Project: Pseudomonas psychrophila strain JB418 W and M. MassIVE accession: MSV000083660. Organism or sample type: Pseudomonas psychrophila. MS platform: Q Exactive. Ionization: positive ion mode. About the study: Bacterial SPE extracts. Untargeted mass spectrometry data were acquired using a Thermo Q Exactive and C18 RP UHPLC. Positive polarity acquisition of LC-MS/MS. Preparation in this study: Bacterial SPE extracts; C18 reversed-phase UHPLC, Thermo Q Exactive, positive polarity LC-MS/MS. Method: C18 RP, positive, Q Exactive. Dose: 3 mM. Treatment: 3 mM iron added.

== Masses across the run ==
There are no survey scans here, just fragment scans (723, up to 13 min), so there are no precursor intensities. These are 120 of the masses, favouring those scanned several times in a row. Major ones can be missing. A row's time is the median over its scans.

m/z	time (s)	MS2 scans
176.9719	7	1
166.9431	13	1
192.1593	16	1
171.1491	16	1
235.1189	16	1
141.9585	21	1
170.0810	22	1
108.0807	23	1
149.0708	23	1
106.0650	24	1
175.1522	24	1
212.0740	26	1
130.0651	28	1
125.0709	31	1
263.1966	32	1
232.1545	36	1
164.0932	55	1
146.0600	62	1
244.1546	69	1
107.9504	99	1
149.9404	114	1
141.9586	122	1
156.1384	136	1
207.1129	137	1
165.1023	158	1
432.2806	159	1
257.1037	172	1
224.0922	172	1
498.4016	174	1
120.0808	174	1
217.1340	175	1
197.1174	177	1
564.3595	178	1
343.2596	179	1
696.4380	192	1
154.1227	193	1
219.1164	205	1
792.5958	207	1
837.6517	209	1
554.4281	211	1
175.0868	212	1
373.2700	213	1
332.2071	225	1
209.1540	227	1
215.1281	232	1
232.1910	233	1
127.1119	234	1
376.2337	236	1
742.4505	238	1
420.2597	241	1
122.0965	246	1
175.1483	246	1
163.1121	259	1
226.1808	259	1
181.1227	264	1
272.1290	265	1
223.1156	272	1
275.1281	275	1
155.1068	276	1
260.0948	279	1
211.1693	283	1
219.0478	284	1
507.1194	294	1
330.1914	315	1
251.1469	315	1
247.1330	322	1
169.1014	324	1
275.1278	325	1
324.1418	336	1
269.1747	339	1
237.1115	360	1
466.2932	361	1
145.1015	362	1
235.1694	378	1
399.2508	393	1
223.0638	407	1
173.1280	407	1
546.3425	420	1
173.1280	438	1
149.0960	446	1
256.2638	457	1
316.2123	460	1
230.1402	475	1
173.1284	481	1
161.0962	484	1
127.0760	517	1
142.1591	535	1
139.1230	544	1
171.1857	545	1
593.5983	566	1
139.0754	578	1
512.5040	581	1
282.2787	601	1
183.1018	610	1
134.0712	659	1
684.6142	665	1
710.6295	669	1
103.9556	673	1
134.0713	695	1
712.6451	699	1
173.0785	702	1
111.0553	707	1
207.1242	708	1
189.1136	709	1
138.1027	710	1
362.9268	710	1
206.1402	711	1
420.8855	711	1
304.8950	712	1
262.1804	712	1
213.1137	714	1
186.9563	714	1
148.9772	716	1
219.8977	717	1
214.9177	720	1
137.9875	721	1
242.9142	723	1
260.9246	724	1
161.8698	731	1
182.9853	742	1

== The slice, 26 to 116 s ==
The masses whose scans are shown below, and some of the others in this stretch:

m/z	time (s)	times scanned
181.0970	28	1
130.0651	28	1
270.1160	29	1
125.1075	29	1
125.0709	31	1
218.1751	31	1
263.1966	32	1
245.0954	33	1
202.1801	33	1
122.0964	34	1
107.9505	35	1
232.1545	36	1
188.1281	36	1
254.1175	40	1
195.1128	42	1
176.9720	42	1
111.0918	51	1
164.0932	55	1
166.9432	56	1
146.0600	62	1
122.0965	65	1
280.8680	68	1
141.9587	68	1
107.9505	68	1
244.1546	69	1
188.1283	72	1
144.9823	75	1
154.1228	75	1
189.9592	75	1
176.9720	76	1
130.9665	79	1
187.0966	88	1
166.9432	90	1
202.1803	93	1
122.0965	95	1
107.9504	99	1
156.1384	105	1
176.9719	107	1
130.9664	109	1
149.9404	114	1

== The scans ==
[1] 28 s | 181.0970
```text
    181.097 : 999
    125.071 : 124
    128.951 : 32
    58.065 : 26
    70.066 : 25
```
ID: The ion is C9H13N2O2+. (p = 0.97).
Peak assignments: 58.065 C3H8N+; 70.066 C4H8N+; 125.071 C6H9N2O+ (loss of C3H4O); 181.097 C9H13N2O2+ precursor

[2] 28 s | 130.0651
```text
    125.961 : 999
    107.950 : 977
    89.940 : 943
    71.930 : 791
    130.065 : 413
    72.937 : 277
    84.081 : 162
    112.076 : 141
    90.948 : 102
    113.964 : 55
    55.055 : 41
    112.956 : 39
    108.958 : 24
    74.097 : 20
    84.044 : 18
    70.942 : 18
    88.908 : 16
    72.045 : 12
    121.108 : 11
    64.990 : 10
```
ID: Best ion formula, uncertain: C9H8N+. Some main peaks are unassigned, so the spectrum may be mixed.

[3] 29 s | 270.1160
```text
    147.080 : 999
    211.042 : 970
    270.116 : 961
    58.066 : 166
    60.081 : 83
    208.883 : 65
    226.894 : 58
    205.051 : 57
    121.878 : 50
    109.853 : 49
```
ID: The ion is C13H20NO3S+. (p = 0.96).
Peak assignments: 58.066 C3H8N+; 60.081 C3H10N+; 147.080 C10H11O+; 211.042 C10H11O3S+ (loss of C3H9N); 270.116 C13H20NO3S+ precursor

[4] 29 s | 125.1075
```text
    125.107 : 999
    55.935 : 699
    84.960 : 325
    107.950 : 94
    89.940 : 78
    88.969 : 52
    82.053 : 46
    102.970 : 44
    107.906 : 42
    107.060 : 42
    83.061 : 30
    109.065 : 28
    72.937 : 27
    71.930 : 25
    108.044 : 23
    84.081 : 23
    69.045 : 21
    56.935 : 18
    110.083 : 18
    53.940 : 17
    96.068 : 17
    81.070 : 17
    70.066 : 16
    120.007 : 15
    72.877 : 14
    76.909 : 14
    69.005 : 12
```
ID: Best ion formula, uncertain: C7H13N2+. This spectrum alone may not be enough to confirm it.

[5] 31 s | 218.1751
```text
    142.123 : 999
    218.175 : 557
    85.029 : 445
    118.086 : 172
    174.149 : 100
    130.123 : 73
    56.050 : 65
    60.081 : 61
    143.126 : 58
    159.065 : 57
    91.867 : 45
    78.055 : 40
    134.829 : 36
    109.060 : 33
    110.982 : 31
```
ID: The ion is C11H24NO3+. (p = 1.00).
Peak assignments: 56.050 C3H6N+; 60.081 C3H10N+; 78.055 C2H8NO2+; 85.029 C4H5O2+; 118.086 C5H12NO2+; 130.123 C7H16NO+ (loss of C4H8O2); 142.123 C8H16NO+ (loss of C3H8O2); 174.149 C9H20NO2+ (loss of C2H4O); 218.175 C11H24NO3+ precursor

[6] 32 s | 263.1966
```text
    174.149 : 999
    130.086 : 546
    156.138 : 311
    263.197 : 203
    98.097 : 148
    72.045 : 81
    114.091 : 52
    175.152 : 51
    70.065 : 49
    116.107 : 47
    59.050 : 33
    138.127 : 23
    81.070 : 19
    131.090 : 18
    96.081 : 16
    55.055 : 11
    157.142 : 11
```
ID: Ion C12H27N2O4+, likely [M+H]+ of C12H26N2O4; structure open. (p = 0.98).
Peak assignments: 70.065 C4H8N+; 72.045 C3H6NO+; 98.097 C6H12N+; 114.091 C6H12NO+; 116.107 C6H14NO+; 130.086 C6H12NO2+; 156.138 C9H18NO+; 174.149 C9H20NO2+ (loss of C3H7NO2); 263.197 C12H27N2O4+ precursor

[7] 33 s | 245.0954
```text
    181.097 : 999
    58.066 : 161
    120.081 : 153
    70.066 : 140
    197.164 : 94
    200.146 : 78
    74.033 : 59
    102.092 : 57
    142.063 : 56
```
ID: Tentatively Cyclo(L-Pro-OMet), C[S+]([O-])CCC1NC(=O)C2CCCN2C1=O or a related isomer (C10H16N2O3S, [M+H]+). (p = 0.52). Likely class: Carboxylic acids and derivatives.
Peak assignments: 58.066 C3H8N+; 70.066 C4H8N+; 102.092 C5H12NO+; 120.081 C8H10N+; 181.097 C9H13N2O2+ (loss of CH4OS)

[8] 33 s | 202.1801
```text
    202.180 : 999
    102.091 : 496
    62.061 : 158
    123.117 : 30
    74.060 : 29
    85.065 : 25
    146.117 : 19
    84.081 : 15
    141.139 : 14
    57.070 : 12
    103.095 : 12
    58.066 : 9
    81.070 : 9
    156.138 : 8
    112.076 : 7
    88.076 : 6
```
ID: [M+H]+ of 4-Hydroxy-1-(2-hydroxyethyl)-2,2,6,6-tetramethylpiperidine (C11H23NO2); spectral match. CC1(C)CC(O)CC(C)(C)N1CCO.
Peak assignments: 62.061 C2H8NO+; 81.070 C6H9+; 84.081 C5H10N+ tetrahydropyridinium (piperidine type); 85.065 C5H9O+; 88.076 C4H10NO+; 102.091 C5H12NO+; 123.117 C9H15+; 146.117 C7H16NO2+ (loss of C4H8); 202.180 C11H24NO2+ precursor

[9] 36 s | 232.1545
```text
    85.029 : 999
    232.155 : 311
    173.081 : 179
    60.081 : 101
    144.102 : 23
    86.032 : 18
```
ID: Level 3: CAR 4:0 | C11H21NO4 | [M+H]+. Branching and the place of the chain on the backbone are not determined.
Peak assignments: 60.081 C3H10N+; 85.029 C4H5O2+; 173.081 C8H13O4+ (loss of C3H9N); 232.155 C11H22NO4+ precursor

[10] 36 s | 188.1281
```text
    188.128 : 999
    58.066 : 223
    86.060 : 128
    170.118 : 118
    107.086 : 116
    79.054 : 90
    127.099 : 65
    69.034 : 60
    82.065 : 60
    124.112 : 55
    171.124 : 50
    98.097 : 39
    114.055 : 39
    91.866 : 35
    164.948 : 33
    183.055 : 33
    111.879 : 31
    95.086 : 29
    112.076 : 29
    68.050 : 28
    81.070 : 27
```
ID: The ion is C9H18NO3+. (p = 1.00).
Peak assignments: 58.066 C3H8N+; 68.050 C4H6N+; 69.034 C4H5O+; 79.054 C6H7+; 81.070 C6H9+; 82.065 C5H8N+; 86.060 C4H8NO+; 95.086 C7H11+ (loss of C2H7NO3); 98.097 C6H12N+ (loss of C3H6O3); 107.086 C8H11+; 112.076 C6H10NO+ (loss of C3H8O2); 114.055 C5H8NO2+ (loss of C4H10O); 124.112 C8H14N+ (loss of CH2O2 + H2O); 170.118 C9H16NO2+ (loss of H2O); 188.128 C9H18NO3+ precursor

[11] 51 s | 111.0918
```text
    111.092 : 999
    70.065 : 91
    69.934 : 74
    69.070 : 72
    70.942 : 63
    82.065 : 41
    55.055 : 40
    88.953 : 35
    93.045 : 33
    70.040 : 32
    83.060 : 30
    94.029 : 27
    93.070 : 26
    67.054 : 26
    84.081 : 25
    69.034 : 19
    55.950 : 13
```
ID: The ion is C6H11N2+. (p = 0.99).
Peak assignments: 55.055 C4H7+ (loss of C2H4N2); 67.054 C5H7+ (loss of CH4N2); 69.070 C5H9+ (loss of CH2N2); 70.065 C4H8N+ (loss of C2H3N); 82.065 C5H8N+ (loss of CH3N); 83.060 C4H7N2+ (loss of C2H4); 84.081 C5H10N+ (loss of HCN); 111.092 C6H11N2+ precursor

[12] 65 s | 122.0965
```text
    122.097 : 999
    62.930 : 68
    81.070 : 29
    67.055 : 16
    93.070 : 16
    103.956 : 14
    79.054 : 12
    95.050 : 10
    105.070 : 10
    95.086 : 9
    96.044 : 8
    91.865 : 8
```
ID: The ion is C8H12N+.

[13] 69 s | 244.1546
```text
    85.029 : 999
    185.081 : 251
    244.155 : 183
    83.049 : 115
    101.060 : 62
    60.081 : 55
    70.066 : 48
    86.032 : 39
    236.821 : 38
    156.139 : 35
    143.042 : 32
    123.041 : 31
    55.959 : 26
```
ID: CAR 5:1, C12H22NO4, [M]+ (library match). Double-bond position and branching are not determined. Belongs to acylcarnitine.
Peak assignments: 60.081 C3H10N+; 83.049 C5H7O+; 85.029 C4H5O2+; 101.060 C5H9O2+; 185.081 C9H13O4+ (loss of C3H9N); 244.155 C12H22NO4+ precursor

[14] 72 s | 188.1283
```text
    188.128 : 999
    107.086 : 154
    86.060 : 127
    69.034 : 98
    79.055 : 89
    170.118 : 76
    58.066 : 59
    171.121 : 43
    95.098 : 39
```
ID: The ion is C9H18NO3+. (p = 1.00).
Peak assignments: 58.066 C3H8N+; 69.034 C4H5O+; 79.055 C6H7+; 86.060 C4H8NO+; 107.086 C8H11+; 170.118 C9H16NO2+ (loss of H2O); 188.128 C9H18NO3+ precursor

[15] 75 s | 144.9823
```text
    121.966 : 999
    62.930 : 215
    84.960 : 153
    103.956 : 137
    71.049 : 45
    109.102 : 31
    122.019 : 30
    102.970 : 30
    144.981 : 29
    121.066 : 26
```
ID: Reads as iron adduct ion (FeC3H7NO2+). (p = 0.97)

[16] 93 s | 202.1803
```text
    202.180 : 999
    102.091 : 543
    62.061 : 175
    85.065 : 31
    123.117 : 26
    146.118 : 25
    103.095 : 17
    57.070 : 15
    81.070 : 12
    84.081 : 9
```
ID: Level 2: 4-Hydroxy-1-(2-hydroxyethyl)-2,2,6,6-tetramethylpiperidine | C11H23NO2 | [M+H]+ | CC1(C)CC(O)CC(C)(C)N1CCO.
Peak assignments: 62.061 C2H8NO+; 81.070 C6H9+; 84.081 C5H10N+ tetrahydropyridinium (piperidine type); 85.065 C5H9O+; 102.091 C5H12NO+; 123.117 C9H15+; 146.118 C7H16NO2+ (loss of C4H8); 202.180 C11H24NO2+ precursor

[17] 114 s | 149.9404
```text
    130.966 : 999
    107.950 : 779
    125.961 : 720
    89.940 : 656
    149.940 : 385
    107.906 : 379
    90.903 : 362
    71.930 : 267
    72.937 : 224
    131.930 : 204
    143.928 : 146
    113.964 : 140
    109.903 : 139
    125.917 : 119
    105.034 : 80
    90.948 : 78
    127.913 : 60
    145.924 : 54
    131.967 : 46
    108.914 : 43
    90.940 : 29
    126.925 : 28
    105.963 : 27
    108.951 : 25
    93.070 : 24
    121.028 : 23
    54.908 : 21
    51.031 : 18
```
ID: Likely inorganic or metal-containing ion. (p = 0.65)

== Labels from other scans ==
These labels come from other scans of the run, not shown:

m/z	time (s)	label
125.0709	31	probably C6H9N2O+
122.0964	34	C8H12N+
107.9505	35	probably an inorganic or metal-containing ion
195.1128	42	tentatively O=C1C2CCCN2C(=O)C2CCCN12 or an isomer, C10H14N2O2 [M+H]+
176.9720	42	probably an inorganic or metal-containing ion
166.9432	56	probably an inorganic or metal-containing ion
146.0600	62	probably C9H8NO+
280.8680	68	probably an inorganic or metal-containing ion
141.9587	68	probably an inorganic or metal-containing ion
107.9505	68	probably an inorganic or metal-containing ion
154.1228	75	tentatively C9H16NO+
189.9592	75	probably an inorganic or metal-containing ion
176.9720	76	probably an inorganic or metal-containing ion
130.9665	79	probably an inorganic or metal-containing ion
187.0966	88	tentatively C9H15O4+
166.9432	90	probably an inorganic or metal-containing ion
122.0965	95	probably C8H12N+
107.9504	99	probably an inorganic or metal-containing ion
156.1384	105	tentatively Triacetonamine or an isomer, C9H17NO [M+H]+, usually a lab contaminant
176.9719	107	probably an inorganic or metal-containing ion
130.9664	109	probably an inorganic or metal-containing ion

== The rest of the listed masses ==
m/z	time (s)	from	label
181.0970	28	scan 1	C9H13N2O2+
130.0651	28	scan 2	tentatively C9H8N+ (the spectrum may be mixed)
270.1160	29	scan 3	C13H20NO3S+
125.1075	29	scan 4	tentatively C7H13N2+
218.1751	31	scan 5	C11H24NO3+
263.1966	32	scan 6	probably C12H26N2O4 [M+H]+
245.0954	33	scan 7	tentatively Cyclo(L-Pro-OMet) or an isomer, C10H16N2O3S [M+H]+
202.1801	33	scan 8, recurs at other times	putatively 4-Hydroxy-1-(2-hydroxyethyl)-2,2,6,6-tetramethylpiperidine, C11H23NO2 [M+H]+, usually a lab contaminant (perhaps background, or a peak's tail)
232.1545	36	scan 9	CAR 4:0, C11H21NO4 [M+H]+
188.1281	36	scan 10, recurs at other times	C9H18NO3+ (perhaps background, or a peak's tail)
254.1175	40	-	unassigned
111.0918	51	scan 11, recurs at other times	C6H11N2+ (perhaps background, or a peak's tail)
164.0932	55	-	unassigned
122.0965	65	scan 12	probably C8H12N+
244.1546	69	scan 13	putatively CAR 5:1, C12H22NO4 [M]+
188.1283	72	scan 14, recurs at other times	C9H18NO3+ (perhaps background, or a peak's tail)
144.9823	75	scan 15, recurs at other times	probably an iron adduct ion (perhaps background, or a peak's tail)
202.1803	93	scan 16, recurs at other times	putatively 4-Hydroxy-1-(2-hydroxyethyl)-2,2,6,6-tetramethylpiperidine, C11H23NO2 [M+H]+, usually a lab contaminant (perhaps background, or a peak's tail)
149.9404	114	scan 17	probably an inorganic or metal-containing ion